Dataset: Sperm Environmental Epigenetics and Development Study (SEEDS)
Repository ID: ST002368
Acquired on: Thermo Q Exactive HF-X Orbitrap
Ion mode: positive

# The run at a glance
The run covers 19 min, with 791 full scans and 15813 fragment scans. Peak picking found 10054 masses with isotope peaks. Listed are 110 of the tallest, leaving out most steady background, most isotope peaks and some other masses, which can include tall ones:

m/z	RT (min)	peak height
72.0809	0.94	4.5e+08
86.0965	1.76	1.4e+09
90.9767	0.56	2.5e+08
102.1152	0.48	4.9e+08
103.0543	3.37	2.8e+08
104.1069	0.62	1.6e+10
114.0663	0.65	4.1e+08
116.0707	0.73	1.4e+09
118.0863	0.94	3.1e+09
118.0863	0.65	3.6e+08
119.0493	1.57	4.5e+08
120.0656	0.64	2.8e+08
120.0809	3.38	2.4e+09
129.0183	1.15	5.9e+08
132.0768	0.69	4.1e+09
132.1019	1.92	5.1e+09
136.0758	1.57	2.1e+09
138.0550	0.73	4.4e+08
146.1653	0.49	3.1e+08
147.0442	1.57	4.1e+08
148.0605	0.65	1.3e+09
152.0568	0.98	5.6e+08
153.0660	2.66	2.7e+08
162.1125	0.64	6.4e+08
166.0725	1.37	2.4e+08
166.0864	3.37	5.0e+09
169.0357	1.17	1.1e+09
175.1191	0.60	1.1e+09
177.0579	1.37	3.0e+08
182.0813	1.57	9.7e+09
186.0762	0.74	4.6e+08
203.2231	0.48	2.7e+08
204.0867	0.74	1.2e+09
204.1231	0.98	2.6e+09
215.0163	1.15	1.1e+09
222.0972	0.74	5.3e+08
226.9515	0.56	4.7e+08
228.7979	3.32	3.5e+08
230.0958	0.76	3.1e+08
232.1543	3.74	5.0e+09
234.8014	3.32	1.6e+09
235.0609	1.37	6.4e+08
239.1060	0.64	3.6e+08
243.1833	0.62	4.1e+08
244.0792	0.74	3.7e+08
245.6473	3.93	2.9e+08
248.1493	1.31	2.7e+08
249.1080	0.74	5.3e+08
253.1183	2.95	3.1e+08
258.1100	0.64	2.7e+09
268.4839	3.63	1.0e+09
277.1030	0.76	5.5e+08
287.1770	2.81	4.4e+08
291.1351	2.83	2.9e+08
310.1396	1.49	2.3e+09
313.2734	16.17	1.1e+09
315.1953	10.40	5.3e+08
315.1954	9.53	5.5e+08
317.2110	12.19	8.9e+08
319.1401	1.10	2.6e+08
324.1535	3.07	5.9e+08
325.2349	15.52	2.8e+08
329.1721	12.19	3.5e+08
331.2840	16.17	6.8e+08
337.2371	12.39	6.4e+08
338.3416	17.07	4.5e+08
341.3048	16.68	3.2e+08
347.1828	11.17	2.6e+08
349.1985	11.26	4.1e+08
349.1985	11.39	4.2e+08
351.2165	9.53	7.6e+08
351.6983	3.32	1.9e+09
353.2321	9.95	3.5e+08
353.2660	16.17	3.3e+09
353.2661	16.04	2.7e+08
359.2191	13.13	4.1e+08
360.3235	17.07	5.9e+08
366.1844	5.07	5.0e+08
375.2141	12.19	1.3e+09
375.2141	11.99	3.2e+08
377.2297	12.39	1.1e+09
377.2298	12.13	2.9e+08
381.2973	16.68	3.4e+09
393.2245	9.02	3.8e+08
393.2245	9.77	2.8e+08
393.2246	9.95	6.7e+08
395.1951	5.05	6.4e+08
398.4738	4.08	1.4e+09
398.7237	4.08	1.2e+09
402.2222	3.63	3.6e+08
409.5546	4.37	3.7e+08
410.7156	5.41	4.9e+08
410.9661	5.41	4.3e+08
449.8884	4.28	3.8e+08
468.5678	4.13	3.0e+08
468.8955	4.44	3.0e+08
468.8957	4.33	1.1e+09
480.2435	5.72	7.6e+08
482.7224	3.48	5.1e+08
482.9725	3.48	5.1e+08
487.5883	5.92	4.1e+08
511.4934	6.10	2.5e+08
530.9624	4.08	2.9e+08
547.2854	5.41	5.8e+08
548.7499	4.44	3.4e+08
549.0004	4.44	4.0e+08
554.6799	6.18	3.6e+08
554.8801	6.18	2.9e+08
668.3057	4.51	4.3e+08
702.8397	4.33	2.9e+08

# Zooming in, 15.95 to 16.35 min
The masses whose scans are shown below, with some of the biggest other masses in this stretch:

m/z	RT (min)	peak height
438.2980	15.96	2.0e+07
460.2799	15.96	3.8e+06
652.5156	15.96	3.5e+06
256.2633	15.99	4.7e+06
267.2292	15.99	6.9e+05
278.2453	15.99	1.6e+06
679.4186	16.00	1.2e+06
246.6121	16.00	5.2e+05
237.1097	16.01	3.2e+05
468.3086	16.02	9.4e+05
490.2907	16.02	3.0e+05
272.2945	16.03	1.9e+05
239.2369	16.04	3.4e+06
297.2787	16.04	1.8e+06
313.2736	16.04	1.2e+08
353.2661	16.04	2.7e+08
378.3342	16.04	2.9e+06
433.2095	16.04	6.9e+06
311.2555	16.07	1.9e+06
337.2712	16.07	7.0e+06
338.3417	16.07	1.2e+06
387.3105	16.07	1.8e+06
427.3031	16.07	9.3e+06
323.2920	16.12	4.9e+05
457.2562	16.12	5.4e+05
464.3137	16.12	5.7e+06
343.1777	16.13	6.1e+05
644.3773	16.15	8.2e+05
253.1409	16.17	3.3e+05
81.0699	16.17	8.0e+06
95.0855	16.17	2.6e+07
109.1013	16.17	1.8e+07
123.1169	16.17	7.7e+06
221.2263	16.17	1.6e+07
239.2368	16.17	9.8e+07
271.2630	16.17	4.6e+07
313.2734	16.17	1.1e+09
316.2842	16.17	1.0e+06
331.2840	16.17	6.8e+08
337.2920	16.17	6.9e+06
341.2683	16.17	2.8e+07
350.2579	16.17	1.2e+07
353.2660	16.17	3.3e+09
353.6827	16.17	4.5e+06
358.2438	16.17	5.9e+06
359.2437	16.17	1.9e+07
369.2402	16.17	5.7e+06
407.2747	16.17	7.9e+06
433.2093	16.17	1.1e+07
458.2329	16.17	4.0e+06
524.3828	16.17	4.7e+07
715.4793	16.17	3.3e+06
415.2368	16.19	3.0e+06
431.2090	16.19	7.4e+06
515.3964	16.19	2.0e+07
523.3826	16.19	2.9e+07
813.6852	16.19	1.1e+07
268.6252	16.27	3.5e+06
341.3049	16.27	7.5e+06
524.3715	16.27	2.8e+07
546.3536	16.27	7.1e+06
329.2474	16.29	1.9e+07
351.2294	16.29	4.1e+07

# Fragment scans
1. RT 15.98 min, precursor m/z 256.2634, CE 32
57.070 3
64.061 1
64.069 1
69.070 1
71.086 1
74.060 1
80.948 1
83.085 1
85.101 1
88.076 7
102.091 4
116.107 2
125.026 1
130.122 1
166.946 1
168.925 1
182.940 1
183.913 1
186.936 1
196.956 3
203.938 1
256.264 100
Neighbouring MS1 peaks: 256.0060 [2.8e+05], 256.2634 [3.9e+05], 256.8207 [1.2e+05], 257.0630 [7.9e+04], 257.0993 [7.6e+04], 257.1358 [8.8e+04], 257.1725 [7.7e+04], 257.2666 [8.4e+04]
[M+H]+ of C16H33NO; probably Palmitamide, CCCCCCCCCCCCCCCC(N)=O or a near isomer. Confidence 0.83. The spectrum may be mixed.
Peak assignments:
  256.264: precursor
  130.122: C7H16NO+
  116.107: C6H14NO+
  102.091: C5H12NO+
  88.076: C4H10NO+
  85.101: C6H13+
  83.085: C6H11+
  74.060: C3H8NO+
  71.086: C5H11+
  69.070: C5H9+
  57.070: C4H9+

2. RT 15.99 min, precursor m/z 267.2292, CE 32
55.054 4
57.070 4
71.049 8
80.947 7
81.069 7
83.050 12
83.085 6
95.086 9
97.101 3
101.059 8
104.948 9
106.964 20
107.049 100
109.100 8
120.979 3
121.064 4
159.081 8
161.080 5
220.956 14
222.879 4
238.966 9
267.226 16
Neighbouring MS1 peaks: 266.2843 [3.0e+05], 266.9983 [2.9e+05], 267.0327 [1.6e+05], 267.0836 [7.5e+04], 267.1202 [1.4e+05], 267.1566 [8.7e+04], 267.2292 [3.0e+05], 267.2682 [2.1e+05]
Unknown. The spectrum may be mixed.

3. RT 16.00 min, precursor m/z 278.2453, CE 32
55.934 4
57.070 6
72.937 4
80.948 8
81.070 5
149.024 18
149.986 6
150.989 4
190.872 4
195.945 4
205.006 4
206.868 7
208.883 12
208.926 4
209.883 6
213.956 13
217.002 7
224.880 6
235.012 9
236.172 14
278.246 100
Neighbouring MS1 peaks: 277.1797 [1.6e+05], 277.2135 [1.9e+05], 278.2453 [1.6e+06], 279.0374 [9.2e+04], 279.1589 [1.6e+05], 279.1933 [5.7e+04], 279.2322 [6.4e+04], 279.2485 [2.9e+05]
Elutes with scan 1, and together they fit one molecule, C16H33NO, as [M+H]+ there and [M+Na]+ here. The ion is then C16H33NNaO+.

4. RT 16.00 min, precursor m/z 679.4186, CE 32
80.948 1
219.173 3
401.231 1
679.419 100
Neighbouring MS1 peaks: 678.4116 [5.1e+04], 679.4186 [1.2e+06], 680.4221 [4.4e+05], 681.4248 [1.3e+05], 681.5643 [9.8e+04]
Tentative composition C39H60NaO8+.

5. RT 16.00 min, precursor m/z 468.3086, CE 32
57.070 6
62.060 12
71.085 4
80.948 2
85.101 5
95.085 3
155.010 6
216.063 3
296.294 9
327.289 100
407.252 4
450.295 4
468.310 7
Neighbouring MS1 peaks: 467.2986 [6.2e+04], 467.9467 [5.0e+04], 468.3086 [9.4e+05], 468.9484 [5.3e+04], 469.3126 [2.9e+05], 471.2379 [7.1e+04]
lysophosphatidylethanolamine; LPE 17:0; C22H46NO7P; [M+H]+. The spectrum gives chain length, not branching or attachment site.
Peak assignments:
  468.310: precursor
  327.289: C20H39O3+
  296.294: C19H38NO+
  155.010: C3H8O5P+
  85.101: C6H13+
  71.085: C5H11+
  62.060: C2H8NO+
  57.070: C4H9+

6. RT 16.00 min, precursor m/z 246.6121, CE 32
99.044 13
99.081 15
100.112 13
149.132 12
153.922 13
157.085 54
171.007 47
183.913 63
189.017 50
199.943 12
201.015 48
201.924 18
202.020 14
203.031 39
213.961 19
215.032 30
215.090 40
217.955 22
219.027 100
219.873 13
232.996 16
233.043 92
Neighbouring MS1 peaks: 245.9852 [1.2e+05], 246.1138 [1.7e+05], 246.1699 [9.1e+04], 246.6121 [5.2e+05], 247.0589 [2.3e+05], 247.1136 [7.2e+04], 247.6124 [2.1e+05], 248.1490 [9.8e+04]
No annotation. The spectrum may be mixed.

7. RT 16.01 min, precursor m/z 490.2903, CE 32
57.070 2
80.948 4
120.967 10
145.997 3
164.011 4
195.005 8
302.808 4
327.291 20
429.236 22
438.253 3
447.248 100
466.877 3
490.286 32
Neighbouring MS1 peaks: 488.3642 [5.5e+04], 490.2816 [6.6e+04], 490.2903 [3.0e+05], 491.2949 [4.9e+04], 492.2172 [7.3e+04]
Elutes with scan 5, and together they fit one molecule, C22H46NO7P, as [M+H]+ there and [M+Na]+ here. A weak lead: LPE 17:0, C22H46NO7P, [M+Na]+. Confidence 0.96.
Peak assignments:
  490.286: precursor
  447.248: C20H41NaO7P+ loss of C2H5N
  327.291: C20H39O3+

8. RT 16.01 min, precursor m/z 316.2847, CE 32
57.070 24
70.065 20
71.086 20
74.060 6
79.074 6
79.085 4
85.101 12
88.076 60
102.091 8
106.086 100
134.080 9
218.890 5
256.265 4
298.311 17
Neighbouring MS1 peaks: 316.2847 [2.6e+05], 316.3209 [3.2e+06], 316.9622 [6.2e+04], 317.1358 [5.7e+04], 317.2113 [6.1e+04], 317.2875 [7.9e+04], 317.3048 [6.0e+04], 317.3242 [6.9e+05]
Likely formula C18H37NO3 ([M+H]+, ion C18H38NO3+). Confidence 0.70. The spectrum may be mixed.
Peak assignments:
  256.265: C16H34NO+ loss of C2H4O2
  106.086: C4H12NO2+
  102.091: C5H12NO+
  88.076: C4H10NO+
  85.101: C6H13+
  74.060: C3H8NO+
  71.086: C5H11+
  70.065: C4H8N+
  57.070: C4H9+
Chance of each structure for C18H37NO3 [M+H]+:
  N,N-bis(2-hydroxyethyl)tetradecanamide, CCCCCCCCCCCCCC(=O)N(CCO)CCO: 25%
  none of these: 75%

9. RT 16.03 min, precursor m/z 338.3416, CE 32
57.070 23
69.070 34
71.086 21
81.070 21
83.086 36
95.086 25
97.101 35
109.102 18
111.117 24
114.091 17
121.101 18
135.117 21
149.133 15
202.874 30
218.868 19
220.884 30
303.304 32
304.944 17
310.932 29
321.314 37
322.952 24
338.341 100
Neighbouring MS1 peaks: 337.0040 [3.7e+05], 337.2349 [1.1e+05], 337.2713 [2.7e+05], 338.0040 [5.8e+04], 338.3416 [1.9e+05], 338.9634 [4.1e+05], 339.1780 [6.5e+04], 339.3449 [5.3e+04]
Likely the lipid FA 22:1 amide (C22H43NO, [M+H]+). Confidence 0.82. The spectrum may be mixed.
Peak assignments:
  338.341: precursor
  321.314: C22H41O+ loss of NH3
  149.133: C11H17+
  135.117: C10H15+
  121.101: C9H13+
  114.091: C6H12NO+
  111.117: C8H15+
  109.102: C8H13+
  97.101: C7H13+
  95.086: C7H11+
  83.086: C6H11+
  81.070: C6H9+
  71.086: C5H11+
  69.070: C5H9+
  57.070: C4H9+

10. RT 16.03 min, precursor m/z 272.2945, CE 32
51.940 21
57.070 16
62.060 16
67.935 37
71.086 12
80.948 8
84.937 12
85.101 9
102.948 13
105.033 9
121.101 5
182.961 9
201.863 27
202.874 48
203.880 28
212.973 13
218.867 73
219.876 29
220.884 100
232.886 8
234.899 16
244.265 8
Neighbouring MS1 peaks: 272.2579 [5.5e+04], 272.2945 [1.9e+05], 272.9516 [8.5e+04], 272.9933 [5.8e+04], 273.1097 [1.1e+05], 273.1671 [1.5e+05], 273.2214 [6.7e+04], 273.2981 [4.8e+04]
Reads as inorganic or metal-containing ion. This scan alone may not settle the call. Confidence 0.78. The spectrum may be mixed.

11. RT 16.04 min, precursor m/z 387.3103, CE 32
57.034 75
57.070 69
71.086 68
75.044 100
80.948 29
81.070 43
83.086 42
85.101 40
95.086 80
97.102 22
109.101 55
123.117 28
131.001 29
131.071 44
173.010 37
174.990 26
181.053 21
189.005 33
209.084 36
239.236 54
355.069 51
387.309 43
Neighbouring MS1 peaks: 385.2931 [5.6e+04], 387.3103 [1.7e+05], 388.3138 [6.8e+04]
Tentative composition C22H43O5+. Confidence 0.68.
Peak assignments:
  387.309: precursor
  239.236: C16H31O+
  131.071: C6H11O3+
  123.117: C9H15+
  109.101: C8H13+
  97.102: C7H13+
  95.086: C7H11+
  85.101: C6H13+
  83.086: C6H11+
  81.070: C6H9+
  75.044: C3H7O2+
  71.086: C5H11+
  57.070: C4H9+
  57.034: C3H5O+

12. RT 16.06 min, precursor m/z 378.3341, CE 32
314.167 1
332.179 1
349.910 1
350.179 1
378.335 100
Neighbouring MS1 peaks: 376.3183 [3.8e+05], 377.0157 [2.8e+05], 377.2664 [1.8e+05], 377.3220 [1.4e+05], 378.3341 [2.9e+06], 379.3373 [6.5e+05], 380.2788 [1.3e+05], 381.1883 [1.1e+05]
Tentative composition C22H45NNaO2+. Another ion of the same compound would help confirm this.

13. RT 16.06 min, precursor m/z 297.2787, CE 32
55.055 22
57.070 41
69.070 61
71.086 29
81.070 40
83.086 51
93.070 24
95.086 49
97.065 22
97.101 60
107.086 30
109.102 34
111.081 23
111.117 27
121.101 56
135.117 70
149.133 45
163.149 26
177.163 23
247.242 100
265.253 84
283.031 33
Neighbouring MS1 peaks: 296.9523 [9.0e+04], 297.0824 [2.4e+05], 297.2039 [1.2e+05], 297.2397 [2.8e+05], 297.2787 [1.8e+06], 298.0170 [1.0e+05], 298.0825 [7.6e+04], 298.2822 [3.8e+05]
A weak lead: FA 18:1 methyl ester, C19H36O2, [M+H]+. Confidence 0.64.
Peak assignments:
  265.253: C18H33O+ loss of CH4O
  247.242: C18H31+
  163.149: C12H19+
  149.133: C11H17+
  135.117: C10H15+
  121.101: C9H13+
  111.117: C8H15+
  111.081: C7H11O+
  109.102: C8H13+
  107.086: C8H11+
  97.101: C7H13+
  97.065: C6H9O+
  95.086: C7H11+
  93.070: C7H9+
  83.086: C6H11+
  81.070: C6H9+
  71.086: C5H11+
  69.070: C5H9+
  57.070: C4H9+
  55.055: C4H7+

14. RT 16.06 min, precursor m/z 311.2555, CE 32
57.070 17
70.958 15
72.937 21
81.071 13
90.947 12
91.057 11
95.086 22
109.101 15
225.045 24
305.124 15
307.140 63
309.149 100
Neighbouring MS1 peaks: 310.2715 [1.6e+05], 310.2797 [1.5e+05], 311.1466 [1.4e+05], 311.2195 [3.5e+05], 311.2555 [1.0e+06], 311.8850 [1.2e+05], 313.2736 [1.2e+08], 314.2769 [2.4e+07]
By mass alone: 109.101 C8H13+, 95.086 C7H11+, 57.070 C4H9+.

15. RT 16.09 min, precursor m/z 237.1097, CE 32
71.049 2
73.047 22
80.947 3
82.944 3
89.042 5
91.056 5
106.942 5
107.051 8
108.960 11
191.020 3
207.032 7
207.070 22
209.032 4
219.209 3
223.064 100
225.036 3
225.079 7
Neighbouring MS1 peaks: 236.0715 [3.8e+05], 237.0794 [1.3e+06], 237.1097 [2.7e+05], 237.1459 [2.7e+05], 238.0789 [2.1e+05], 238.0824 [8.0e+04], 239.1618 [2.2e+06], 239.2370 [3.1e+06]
Reads as siloxane background ion. Confidence 0.95. The spectrum may be mixed.

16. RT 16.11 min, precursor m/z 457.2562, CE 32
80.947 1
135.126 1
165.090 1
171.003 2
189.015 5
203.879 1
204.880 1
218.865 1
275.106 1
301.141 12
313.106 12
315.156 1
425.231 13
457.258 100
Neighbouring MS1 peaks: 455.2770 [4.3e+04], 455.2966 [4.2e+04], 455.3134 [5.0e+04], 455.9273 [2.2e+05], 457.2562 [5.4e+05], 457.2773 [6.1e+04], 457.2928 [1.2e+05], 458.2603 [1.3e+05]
Likely formula C25H38O6 ([M+Na]+, ion C25H38NaO6+). Confidence 0.96.
Peak assignments:
  457.258: precursor
  425.231: C24H34NaO5+ loss of CH4O
  315.156: C17H24NaO4+
  313.106: C16H18NaO5+
  301.141: C16H22NaO4+
  165.090: C8H14NaO2+

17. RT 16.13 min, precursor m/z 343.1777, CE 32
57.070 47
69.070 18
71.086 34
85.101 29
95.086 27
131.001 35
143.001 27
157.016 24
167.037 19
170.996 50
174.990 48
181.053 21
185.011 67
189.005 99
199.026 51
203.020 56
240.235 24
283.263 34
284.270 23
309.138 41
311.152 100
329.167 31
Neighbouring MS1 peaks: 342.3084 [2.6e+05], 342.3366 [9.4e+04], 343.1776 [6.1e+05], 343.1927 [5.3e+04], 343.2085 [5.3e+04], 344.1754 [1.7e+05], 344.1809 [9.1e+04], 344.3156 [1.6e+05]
Precursor loses CH4O to 311.152. By mass alone: 95.086 C7H11+, 85.101 C6H13+, 71.086 C5H11+, 69.070 C5H9+, 57.070 C4H9+.

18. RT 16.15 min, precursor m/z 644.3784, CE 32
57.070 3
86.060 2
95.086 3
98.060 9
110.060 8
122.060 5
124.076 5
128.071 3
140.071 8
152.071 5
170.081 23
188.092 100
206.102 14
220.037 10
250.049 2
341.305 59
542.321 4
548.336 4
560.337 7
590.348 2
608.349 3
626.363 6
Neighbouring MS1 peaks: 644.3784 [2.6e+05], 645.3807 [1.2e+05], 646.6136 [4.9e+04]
Likely formula C29H58NO12P ([M+H]+, ion C29H59NO12P+). Confidence 0.96. Likely class: Glycerophospholipids.
Peak assignments:
  560.337: C28H51NO8P+
  548.336: C27H51NO8P+
  341.305: C21H41O3+
  220.037: C7H11NO5P+
  206.102: C8H16NO5+
  188.092: C8H14NO4+
  170.081: C8H12NO3+
  152.071: C8H10NO2+
  140.071: C7H10NO2+
  124.076: C7H10NO+
  122.060: C7H8NO+
  110.060: C6H8NO+
  98.060: C5H8NO+
Chance of each structure for C29H58NO12P [M+H]+:
  CCCCCCCCCCCCCCCCCC(=O)OCC(O)COP(=O)(O)OCCNCC1(O)OCC(O)C(O)C1O: 9%
  CCCCCCCCCCCCCCCCCC(=O)OC(CO)COP(=O)(O)OCCNCC1(O)OCC(O)C(O)C1O: 4%
  none of these: 87%

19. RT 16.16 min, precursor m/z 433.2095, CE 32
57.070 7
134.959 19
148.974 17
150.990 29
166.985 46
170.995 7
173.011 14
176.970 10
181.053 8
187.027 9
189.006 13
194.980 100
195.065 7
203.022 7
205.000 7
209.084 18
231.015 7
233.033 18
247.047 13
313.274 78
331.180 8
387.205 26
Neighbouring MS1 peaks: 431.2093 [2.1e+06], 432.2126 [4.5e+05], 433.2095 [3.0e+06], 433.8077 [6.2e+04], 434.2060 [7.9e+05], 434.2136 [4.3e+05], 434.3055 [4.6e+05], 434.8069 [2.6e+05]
Precursor loses CH2O2 to 387.205. By mass alone: 57.070 C4H9+.

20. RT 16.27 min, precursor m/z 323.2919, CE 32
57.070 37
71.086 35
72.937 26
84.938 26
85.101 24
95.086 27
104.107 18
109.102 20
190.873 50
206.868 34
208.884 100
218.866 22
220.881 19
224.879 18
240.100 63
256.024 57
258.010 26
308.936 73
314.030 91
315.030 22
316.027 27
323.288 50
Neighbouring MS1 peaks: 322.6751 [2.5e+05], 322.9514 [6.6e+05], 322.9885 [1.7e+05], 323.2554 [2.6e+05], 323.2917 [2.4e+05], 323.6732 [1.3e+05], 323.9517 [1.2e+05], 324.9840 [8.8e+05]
By mass alone: 104.107 C5H14NO+, 95.086 C7H11+, 85.101 C6H13+, 71.086 C5H11+, 57.070 C4H9+. Often a marker: 104.107 (choline); isomers are possible. The spectrum may be mixed.

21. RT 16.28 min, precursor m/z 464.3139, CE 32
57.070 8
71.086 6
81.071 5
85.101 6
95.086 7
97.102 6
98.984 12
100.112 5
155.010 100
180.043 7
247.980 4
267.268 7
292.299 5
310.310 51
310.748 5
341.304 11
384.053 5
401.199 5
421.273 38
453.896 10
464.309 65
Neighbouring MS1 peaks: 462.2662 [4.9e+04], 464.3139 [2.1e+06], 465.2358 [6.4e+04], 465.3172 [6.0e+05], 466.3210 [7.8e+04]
Tentative formulas, best first: C23H47NO6P+, score 0.86. The first would be C23H46NO6P as [M+H]+. If C23H47NO6P+: fragments: 421.273 C21H42O6P+, 341.304 C21H41O3+, 310.310 C20H40NO+, 267.268 C18H35O+, 180.043 C5H11NO4P+, 155.010 C3H8O5P+, 100.112 C6H14N+, 98.984 H4O4P+, 97.102 C7H13+, 95.086 C7H11+, 85.101 C6H13+, 81.071 C6H9+, 71.086 C5H11+, 57.070 C4H9+.

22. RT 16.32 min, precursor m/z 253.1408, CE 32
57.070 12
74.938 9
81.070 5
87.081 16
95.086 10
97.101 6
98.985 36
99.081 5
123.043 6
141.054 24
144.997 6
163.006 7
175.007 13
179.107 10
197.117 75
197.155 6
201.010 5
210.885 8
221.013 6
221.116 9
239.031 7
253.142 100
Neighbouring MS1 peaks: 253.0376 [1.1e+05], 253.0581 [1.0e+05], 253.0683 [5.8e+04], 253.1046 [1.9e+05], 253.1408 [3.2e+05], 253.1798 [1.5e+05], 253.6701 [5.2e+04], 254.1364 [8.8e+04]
Tentative composition C12H22NaO4+. Confidence 0.64. The spectrum may be mixed.
Peak assignments:
  253.142: precursor
  197.117: C11H17O3+
  179.107: C11H15O2+
  141.054: C7H9O3+
  123.043: C7H7O2+
  99.081: C6H11O+
  97.101: C7H13+
  95.086: C7H11+
  87.081: C5H11O+
  81.070: C6H9+
  57.070: C4H9+
Chance of each structure for C12H22O4 [M+Na]+:
  Dodecanedioic acid, O=C(O)CCCCCCCCCCC(=O)O: 40%
  none of these: 60%

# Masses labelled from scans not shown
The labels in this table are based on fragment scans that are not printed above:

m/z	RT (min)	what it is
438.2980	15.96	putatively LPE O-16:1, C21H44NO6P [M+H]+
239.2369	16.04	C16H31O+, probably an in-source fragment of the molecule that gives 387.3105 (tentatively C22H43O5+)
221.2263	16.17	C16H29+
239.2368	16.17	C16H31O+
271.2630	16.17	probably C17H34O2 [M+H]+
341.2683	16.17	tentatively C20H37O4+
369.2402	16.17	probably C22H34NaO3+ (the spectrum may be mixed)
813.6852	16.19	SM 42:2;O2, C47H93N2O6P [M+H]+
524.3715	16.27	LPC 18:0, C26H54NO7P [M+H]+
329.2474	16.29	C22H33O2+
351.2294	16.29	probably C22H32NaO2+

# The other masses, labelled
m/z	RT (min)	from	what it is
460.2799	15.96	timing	probably [M+Na]+ of the molecule that gives 438.2980 (putatively LPE O-16:1)
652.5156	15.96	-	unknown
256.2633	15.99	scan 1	likely Palmitamide or an isomer, C16H33NO [M+H]+ (the spectrum may be mixed), usually a lab contaminant
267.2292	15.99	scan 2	unknown
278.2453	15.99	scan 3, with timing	probably [M+Na]+ of the molecule that gives 256.2633 (likely Palmitamide or an isomer), usually a lab contaminant
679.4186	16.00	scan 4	tentatively C39H60NaO8+
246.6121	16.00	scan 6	unknown
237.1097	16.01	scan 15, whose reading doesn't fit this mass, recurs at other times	unknown (perhaps background, or a peak's tail)
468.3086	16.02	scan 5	LPE 17:0, C22H46NO7P [M+H]+
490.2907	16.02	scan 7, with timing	probably [M+Na]+ of the molecule that gives 468.3086 (LPE 17:0)
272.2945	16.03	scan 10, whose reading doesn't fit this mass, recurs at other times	unknown (perhaps background, or a peak's tail)
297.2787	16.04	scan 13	tentatively FA 18:1 methyl ester, C19H36O2 [M+H]+
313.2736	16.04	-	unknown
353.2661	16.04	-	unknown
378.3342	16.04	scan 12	tentatively C22H45NNaO2+
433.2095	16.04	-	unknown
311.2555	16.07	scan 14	unknown
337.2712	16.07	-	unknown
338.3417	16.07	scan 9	likely FA 22:1 amide, C22H43NO [M+H]+ (the spectrum may be mixed), usually a lab contaminant
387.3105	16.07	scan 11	tentatively C22H43O5+
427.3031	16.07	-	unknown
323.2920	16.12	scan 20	unknown
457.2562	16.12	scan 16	probably C25H38O6 [M+Na]+
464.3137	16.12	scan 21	unknown
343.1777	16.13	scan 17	unknown
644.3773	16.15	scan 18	probably C29H58NO12P [M+H]+
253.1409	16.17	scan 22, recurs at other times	tentatively C12H22NaO4+ (the spectrum may be mixed) (perhaps background, or a peak's tail)
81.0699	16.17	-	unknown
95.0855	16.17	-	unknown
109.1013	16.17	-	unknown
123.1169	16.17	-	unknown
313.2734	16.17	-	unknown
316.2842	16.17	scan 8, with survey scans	probably an isotope peak of 313.2734, and not the ion that its scan alone suggests
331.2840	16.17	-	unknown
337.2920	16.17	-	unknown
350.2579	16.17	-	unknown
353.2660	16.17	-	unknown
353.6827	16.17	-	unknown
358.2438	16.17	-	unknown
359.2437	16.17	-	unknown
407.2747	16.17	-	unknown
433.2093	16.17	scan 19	unknown
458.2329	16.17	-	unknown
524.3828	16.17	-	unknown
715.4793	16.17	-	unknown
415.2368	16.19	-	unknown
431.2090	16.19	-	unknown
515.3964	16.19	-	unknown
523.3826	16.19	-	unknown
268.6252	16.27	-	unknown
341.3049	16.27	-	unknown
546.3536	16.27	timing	probably [M+Na]+ of the molecule that gives 524.3715 (LPC 18:0)

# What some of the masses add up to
- At 15.96 min, 2 masses probably come from one molecule, putatively LPE O-16:1 (C21H44NO6P): 438.2980 [M+H]+ and 460.2799 [M+Na]+.
- At 15.99 min, 2 masses probably come from one molecule, likely Palmitamide or an isomer (C16H33NO), usually a lab contaminant: 256.2633 [M+H]+ and 278.2453 [M+Na]+.
- At 16.02 min, 2 masses probably come from one molecule, LPE 17:0 (C22H46NO7P): 468.3086 [M+H]+ and 490.2907 [M+Na]+.
- At 16.27 min, 2 masses probably come from one molecule, LPC 18:0 (C26H54NO7P): 524.3715 [M+H]+ and 546.3536 [M+Na]+.